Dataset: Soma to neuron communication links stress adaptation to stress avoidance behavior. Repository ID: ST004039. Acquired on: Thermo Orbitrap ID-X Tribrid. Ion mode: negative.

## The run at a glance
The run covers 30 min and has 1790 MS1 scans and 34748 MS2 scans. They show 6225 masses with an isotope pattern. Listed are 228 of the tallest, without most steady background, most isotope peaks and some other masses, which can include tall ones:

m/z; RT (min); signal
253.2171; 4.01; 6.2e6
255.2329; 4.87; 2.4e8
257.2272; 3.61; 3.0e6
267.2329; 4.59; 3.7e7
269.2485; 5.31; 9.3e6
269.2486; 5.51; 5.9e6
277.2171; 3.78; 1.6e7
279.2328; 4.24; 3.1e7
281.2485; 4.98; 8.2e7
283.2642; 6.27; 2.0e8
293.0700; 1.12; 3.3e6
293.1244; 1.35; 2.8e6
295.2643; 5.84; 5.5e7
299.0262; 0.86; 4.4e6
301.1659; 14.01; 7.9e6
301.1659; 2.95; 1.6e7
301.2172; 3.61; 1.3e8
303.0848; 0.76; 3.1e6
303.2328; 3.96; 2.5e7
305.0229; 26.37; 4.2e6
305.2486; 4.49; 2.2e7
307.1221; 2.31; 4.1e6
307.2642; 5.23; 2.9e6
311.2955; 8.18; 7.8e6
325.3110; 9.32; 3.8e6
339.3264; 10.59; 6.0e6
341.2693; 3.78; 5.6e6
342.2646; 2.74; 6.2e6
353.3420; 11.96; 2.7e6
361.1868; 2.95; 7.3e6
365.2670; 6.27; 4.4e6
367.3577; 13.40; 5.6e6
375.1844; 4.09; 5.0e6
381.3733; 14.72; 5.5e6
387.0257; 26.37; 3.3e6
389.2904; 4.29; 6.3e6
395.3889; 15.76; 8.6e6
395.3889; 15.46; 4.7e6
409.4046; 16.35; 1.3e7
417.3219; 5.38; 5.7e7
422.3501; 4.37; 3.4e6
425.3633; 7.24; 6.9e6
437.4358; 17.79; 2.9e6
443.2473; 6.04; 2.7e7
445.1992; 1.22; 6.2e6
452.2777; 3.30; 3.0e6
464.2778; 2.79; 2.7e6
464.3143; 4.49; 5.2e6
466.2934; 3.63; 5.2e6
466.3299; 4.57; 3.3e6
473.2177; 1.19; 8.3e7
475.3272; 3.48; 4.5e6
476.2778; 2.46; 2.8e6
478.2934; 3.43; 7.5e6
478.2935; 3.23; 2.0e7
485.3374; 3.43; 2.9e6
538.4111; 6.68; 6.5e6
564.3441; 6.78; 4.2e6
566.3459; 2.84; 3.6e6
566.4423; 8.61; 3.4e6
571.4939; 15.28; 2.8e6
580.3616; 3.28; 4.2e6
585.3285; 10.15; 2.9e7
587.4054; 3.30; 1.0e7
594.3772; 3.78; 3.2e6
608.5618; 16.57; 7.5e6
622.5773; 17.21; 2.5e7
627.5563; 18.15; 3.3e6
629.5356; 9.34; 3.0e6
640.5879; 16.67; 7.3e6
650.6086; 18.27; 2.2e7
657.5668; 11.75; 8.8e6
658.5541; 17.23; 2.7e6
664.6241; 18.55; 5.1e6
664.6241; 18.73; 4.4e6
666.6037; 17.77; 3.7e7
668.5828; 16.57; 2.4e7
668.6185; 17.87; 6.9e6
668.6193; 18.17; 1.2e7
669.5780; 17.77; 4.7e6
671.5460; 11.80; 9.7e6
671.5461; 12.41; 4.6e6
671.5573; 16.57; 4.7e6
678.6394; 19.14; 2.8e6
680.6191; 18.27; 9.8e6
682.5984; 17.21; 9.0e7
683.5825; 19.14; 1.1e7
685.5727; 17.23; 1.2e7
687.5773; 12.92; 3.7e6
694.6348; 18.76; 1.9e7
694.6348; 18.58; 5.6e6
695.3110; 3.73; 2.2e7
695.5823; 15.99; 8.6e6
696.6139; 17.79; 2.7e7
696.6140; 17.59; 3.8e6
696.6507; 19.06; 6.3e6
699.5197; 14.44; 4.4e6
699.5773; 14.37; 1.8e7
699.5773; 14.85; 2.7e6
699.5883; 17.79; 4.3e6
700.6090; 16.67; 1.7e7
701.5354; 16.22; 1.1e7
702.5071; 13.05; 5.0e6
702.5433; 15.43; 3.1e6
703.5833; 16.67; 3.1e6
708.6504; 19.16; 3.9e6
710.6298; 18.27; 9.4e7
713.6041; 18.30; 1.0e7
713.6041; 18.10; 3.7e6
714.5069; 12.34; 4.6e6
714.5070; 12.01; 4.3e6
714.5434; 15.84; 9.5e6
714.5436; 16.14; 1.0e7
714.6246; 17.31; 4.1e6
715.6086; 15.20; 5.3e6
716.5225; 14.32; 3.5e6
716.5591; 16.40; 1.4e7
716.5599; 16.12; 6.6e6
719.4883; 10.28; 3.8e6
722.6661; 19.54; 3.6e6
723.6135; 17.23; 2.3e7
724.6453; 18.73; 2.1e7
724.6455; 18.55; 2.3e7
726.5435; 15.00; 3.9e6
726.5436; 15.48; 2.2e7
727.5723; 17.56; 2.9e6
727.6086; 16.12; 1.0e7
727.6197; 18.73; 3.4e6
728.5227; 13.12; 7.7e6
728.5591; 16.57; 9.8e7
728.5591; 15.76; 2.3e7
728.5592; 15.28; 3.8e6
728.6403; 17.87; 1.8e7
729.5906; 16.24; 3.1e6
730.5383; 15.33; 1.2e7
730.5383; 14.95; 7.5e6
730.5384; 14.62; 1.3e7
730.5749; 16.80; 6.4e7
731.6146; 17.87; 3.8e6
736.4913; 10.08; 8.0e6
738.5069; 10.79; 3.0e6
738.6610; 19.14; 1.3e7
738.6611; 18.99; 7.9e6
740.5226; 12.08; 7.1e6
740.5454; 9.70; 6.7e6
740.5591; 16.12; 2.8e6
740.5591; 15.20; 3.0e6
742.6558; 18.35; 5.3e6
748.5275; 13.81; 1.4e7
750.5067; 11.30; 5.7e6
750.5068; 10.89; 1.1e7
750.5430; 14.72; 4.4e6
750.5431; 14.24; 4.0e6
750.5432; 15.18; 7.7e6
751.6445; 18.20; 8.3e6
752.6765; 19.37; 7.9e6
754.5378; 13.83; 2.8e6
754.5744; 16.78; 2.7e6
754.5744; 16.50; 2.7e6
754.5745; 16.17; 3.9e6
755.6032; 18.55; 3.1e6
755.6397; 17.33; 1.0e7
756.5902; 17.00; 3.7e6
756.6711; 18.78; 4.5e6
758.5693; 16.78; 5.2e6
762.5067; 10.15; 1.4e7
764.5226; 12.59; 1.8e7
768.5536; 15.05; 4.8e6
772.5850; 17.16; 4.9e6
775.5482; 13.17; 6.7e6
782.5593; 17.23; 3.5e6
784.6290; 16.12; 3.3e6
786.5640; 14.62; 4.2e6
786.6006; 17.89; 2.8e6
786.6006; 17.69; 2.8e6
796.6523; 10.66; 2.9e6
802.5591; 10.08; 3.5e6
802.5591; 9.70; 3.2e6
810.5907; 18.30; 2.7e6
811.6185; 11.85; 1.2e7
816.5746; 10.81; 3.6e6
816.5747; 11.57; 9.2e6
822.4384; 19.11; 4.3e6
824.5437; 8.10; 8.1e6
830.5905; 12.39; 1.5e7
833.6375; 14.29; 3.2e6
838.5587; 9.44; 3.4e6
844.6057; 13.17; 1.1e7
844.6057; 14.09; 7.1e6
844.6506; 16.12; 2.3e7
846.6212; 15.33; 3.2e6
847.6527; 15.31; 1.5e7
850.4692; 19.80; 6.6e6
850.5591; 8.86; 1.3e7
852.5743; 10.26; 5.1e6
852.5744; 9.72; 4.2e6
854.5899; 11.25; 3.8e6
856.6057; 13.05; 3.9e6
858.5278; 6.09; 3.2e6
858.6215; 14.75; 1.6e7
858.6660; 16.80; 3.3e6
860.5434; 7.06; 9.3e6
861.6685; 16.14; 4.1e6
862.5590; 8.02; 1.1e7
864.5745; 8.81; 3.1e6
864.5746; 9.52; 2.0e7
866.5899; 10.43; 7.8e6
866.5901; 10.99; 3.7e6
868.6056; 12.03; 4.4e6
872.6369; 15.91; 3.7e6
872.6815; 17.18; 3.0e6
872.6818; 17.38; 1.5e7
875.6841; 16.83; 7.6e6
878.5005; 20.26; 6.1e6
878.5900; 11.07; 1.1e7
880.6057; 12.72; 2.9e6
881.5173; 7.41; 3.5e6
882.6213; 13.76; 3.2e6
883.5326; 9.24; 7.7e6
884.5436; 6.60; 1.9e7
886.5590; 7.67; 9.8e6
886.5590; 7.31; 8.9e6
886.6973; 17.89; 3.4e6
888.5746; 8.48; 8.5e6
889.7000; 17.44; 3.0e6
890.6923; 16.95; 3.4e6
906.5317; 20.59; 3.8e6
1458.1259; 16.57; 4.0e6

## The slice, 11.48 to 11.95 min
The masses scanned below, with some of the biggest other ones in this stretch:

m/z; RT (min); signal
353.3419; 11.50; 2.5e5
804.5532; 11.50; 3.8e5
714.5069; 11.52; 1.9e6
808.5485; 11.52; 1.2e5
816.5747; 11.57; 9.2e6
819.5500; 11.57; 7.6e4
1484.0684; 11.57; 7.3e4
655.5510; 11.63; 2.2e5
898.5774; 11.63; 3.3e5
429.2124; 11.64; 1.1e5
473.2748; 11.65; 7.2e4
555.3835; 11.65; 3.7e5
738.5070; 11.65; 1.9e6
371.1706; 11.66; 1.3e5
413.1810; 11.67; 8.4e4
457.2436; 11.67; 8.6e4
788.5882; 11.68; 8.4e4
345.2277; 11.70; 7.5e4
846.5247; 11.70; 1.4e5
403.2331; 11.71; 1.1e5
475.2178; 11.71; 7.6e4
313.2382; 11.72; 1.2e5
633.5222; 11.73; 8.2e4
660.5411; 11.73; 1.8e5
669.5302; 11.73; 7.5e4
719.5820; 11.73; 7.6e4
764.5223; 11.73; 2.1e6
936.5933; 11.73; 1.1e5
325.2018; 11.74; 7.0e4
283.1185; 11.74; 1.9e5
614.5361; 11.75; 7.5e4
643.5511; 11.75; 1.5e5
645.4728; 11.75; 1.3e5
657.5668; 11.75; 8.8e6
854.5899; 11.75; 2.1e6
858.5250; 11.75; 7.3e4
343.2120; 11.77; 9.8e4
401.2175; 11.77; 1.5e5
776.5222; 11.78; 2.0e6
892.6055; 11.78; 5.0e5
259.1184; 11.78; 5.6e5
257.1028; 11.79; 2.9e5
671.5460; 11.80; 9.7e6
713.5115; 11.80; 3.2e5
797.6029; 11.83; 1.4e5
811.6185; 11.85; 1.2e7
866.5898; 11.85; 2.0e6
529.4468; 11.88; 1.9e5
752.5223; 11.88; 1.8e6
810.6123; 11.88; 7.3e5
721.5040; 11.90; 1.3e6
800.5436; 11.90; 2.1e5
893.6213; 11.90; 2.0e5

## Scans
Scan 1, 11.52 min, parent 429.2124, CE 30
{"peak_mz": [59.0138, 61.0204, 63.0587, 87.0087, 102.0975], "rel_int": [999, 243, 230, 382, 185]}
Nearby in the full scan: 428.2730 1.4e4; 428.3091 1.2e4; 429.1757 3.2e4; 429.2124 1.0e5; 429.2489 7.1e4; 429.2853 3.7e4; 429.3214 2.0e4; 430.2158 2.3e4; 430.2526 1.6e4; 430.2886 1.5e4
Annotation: Best ion formula, uncertain: C21H33O9-. The spectrum may be mixed.
Annotated peaks:
  59.0138 C2H3O2-
  87.0087 C3H3O3-

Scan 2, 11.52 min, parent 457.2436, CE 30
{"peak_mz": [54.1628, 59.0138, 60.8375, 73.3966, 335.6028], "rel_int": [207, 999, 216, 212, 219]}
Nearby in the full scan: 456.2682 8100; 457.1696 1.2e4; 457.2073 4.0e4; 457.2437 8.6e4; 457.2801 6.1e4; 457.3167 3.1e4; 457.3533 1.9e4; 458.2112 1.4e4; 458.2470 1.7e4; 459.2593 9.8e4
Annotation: Ion formula C23H37O9-; adduct and structure open. This ion alone may not settle the call. The spectrum may be mixed.
Annotated peaks:
  59.0138 C2H3O2-

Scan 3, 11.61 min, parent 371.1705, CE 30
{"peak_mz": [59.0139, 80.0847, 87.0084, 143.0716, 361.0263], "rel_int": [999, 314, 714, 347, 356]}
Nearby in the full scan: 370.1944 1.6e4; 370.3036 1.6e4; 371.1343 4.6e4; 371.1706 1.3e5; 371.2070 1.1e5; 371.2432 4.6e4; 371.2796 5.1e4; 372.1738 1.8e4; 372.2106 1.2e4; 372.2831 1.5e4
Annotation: Best ion formula, uncertain: C18H27O8-. The spectrum may be mixed.
Annotated peaks:
  59.0139 C2H3O2-
  87.0084 C3H3O3-
  143.0716 C7H11O3-

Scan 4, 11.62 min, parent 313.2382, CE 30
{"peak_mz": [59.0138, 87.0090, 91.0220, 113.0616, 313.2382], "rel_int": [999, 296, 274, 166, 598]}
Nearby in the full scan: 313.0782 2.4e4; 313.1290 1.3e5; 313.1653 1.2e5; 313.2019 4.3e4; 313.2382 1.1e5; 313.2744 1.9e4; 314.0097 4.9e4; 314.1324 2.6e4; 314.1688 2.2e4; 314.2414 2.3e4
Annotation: Best ion formula, uncertain: C18H33O4-. The spectrum may be mixed.
Annotated peaks:
  59.0138 C2H3O2-
  87.0090 C3H3O3-
  113.0616 C6H9O2-
  313.2382 C18H33O4- precursor

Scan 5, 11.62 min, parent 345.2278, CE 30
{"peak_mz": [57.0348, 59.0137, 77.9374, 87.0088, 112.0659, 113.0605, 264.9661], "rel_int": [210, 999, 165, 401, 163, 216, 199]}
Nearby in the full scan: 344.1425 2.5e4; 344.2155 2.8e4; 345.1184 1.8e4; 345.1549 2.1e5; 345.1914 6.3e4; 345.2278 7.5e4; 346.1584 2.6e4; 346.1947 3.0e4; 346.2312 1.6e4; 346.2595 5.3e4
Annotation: Best ion formula, uncertain: C18H33O6-. The spectrum may be mixed.
Annotated peaks:
  57.0348 C3H5O-
  59.0137 C2H3O2-
  87.0088 C3H3O3-
  113.0605 C6H9O2-

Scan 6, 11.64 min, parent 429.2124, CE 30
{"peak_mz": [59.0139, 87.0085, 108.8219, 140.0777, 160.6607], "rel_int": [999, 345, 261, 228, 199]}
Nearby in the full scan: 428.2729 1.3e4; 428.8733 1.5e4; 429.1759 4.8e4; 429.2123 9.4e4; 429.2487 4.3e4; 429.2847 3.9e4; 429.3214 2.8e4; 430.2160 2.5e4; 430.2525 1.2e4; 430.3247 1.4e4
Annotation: Best ion formula, uncertain: C21H33O9-. This scan alone may not settle the call. The spectrum may be mixed.
Annotated peaks:
  59.0139 C2H3O2-
  87.0085 C3H3O3-

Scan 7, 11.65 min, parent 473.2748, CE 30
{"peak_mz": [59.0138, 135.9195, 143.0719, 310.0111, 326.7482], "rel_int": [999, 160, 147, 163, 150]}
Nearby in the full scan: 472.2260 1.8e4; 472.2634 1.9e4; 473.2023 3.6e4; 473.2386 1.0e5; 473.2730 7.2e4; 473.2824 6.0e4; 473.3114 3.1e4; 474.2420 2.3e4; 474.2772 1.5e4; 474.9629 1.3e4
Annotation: Ranked ion formulas (unconfirmed): C24H41O9-, score 0.29. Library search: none. The spectrum may be mixed.

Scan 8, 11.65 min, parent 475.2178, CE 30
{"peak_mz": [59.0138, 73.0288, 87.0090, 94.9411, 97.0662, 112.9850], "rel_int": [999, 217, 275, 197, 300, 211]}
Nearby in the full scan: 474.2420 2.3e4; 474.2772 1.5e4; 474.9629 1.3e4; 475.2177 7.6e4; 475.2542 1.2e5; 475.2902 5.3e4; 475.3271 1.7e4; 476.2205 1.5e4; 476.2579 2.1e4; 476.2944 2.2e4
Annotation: Best ion formula, uncertain: C22H35O11-. This ion alone may not settle the call. The spectrum may be mixed.
Annotated peaks:
  59.0138 C2H3O2-
  73.0288 C3H5O2-
  87.0090 C3H3O3-
  97.0662 C6H9O-

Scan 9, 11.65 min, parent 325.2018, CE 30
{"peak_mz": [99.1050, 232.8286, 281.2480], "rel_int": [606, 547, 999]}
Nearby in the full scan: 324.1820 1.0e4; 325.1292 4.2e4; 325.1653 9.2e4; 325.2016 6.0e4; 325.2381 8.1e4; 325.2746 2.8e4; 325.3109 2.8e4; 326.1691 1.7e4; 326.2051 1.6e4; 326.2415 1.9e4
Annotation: Best ion formula, uncertain: C18H29O5-. This ion alone may not settle the call. The spectrum may be mixed.

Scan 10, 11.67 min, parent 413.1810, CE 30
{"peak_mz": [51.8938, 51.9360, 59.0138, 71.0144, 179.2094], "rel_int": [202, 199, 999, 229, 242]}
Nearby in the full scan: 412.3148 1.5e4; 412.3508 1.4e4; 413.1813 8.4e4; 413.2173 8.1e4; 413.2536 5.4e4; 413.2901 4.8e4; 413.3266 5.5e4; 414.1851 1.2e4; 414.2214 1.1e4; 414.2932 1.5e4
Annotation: Ion formula C20H29O9-; adduct and structure open.
Annotated peaks:
  59.0138 C2H3O2-
  71.0144 C3H3O2-

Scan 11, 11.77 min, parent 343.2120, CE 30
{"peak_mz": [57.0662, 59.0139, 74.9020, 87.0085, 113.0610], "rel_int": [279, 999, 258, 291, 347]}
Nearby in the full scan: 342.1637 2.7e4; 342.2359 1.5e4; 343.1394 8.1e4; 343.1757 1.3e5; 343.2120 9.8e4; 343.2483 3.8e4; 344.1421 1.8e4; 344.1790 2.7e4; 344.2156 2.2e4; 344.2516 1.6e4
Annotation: Ion formula C18H31O6-; adduct and structure open.
Annotated peaks:
  59.0139 C2H3O2-
  87.0085 C3H3O3-
  113.0610 C6H9O2-

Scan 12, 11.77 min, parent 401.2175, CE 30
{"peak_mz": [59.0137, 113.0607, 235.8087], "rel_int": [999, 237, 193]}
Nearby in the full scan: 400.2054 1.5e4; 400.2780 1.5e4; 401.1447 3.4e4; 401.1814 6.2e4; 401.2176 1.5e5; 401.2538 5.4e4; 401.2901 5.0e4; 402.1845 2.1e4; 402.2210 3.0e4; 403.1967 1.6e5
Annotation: Ion formula C20H33O8-; adduct and structure open.
Annotated peaks:
  59.0137 C2H3O2-
  113.0607 C6H9O2-

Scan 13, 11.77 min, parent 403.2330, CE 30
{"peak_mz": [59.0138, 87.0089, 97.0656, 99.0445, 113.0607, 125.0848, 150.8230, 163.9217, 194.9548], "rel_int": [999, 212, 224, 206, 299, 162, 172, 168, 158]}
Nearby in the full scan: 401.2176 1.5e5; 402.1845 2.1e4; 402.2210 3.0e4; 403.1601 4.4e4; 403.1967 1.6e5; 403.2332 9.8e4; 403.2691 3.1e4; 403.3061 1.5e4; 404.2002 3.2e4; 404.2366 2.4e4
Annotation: Ion formula C20H35O8-; adduct and structure open.
Annotated peaks:
  59.0138 C2H3O2-
  87.0089 C3H3O3-
  97.0656 C6H9O-
  99.0445 C5H7O2-
  113.0607 C6H9O2-

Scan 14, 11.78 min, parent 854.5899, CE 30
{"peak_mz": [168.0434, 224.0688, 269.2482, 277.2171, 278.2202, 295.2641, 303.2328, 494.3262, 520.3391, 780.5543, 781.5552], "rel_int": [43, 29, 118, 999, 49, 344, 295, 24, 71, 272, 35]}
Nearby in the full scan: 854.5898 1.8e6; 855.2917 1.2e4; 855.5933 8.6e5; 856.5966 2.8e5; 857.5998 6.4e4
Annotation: Lipid: PC 37:4 (C45H82NO8P, [M+CH3COO]-).
Annotated peaks:
  168.0434 C4H11NO4P-
  269.2482 C17H33O2-
  277.2171 C18H29O2-
  295.2641 C19H35O2-
  303.2328 C20H31O2-
  520.3391 C26H51NO7P-
  780.5543 C44H79NO8P- (C3H6O2 lost)

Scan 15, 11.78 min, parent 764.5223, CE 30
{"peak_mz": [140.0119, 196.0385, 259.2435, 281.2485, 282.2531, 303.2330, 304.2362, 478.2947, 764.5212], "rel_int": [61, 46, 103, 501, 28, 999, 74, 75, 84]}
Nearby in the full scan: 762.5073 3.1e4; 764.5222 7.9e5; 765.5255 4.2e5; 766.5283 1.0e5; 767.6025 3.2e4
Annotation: The fragments point to phosphatidylethanolamine: PE 18:1_20:4, C43H76NO8P, [M-H]-.
Annotated peaks:
  140.0119 C2H7NO4P-
  196.0385 C5H11NO5P-
  259.2435 C19H31-
  281.2485 C18H33O2-
  303.2330 C20H31O2-
  478.2947 C23H45NO7P-
  764.5212 C43H75NO8P- precursor

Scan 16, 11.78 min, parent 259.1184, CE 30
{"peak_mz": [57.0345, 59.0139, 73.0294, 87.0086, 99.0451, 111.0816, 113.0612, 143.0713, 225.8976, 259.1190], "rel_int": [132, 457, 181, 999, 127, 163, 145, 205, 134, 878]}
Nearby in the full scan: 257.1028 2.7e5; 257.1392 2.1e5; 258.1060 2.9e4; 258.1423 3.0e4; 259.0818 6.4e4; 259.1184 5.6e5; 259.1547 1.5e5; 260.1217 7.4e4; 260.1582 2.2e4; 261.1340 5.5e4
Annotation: Ion formula C12H19O6-; adduct and structure open.
Annotated peaks:
  57.0345 C3H5O-
  59.0139 C2H3O2-
  73.0294 C3H5O2-
  87.0086 C3H3O3-
  99.0451 C5H7O2-
  111.0816 C7H11O-
  113.0612 C6H9O2-
  143.0713 C7H11O3-
  259.1190 C12H19O6- precursor

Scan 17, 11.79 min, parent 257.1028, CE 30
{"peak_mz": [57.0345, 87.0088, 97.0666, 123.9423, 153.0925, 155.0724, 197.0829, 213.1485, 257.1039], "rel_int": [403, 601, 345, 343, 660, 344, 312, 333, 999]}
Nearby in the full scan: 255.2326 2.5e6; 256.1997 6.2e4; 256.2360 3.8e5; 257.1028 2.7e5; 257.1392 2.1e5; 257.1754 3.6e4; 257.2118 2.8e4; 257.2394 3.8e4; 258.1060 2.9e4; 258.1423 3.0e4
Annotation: Ion formula C12H17O6-; adduct and structure open.
Annotated peaks:
  57.0345 C3H5O-
  87.0088 C3H3O3-
  97.0666 C6H9O-
  153.0925 C9H13O2-
  257.1039 C12H17O6- precursor

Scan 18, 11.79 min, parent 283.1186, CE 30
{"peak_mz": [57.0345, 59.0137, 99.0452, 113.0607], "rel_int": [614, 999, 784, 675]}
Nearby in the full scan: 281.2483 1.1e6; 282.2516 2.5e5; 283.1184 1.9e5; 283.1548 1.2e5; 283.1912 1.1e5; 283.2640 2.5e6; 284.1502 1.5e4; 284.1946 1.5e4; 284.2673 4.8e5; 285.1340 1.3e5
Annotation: Ion formula C14H19O6-; adduct and structure open.
Annotated peaks:
  57.0345 C3H5O-
  59.0137 C2H3O2-
  99.0452 C5H7O2-
  113.0607 C6H9O2-

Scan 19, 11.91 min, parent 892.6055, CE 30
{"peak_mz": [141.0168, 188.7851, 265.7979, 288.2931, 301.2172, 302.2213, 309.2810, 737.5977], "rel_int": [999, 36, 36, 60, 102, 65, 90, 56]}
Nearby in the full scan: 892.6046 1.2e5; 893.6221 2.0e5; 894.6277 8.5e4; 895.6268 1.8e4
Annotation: Best ion formula, uncertain: C50H87NO10P-. Some main peaks are unassigned, so the spectrum may be mixed.

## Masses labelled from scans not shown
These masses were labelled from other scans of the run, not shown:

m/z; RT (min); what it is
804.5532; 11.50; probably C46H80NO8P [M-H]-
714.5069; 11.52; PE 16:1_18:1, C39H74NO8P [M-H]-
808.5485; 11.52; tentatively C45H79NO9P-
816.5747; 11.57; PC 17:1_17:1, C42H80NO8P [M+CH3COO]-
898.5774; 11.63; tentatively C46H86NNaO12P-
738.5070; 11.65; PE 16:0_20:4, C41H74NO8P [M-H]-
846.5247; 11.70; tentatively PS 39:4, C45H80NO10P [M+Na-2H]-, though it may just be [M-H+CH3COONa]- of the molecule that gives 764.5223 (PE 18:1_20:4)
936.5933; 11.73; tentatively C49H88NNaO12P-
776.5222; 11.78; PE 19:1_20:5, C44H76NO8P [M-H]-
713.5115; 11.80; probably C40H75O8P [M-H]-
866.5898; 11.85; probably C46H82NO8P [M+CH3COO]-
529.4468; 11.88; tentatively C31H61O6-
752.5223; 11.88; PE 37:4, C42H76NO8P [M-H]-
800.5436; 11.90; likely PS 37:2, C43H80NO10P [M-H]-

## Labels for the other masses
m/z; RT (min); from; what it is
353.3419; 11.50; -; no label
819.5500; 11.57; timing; probably [M+NO3]- of the molecule that gives 816.5747 (PC 17:1_17:1)
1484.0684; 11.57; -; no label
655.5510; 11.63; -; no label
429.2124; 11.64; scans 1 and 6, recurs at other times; tentatively C21H33O9- (the spectrum may be mixed) (perhaps background, or a peak's tail)
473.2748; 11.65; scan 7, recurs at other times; no label (perhaps background, or a peak's tail)
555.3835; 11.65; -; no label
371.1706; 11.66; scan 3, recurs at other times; tentatively C18H27O8- (the spectrum may be mixed) (perhaps background, or a peak's tail)
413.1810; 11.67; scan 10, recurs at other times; C20H29O9- (perhaps background, or a peak's tail)
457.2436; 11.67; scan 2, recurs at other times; probably C23H37O9- (the spectrum may be mixed) (perhaps background, or a peak's tail)
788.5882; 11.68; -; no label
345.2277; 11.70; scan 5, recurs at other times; tentatively C18H33O6- (the spectrum may be mixed) (perhaps background, or a peak's tail)
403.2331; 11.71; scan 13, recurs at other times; C20H35O8- (perhaps background, or a peak's tail)
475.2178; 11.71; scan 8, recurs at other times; tentatively C22H35O11- (the spectrum may be mixed) (perhaps background, or a peak's tail)
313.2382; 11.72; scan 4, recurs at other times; tentatively C18H33O4- (the spectrum may be mixed) (perhaps background, or a peak's tail)
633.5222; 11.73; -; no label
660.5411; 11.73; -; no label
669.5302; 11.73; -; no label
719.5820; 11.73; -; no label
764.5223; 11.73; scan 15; PE 18:1_20:4, C43H76NO8P [M-H]-
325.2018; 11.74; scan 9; tentatively C18H29O5- (the spectrum may be mixed)
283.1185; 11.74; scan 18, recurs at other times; C14H19O6- (perhaps background, or a peak's tail)
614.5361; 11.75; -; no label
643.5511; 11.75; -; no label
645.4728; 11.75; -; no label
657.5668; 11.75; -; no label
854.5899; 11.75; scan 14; PC 37:4, C45H82NO8P [M+CH3COO]-
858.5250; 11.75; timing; probably [M-H+CH3COONa]- of the molecule that gives 776.5222 (PE 19:1_20:5)
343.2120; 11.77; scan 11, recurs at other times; C18H31O6- (perhaps background, or a peak's tail)
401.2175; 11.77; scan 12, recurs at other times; C20H33O8- (perhaps background, or a peak's tail)
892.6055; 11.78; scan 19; tentatively C50H87NO10P- (the spectrum may be mixed)
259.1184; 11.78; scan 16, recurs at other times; C12H19O6- (perhaps background, or a peak's tail)
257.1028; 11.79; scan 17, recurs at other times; C12H17O6- (perhaps background, or a peak's tail)
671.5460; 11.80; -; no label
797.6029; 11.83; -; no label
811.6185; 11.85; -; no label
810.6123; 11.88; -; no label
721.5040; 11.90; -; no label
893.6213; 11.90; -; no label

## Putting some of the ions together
- At 11.57 min, 2 masses probably come from one molecule, PC 17:1_17:1 (C42H80NO8P): 816.5747 [M+CH3COO]- and 819.5500 [M+NO3]-.
- At 11.78 min, 2 masses probably come from one molecule, PE 19:1_20:5 (C44H76NO8P): 776.5222 [M-H]- and 858.5250 [M-H+CH3COONa]-.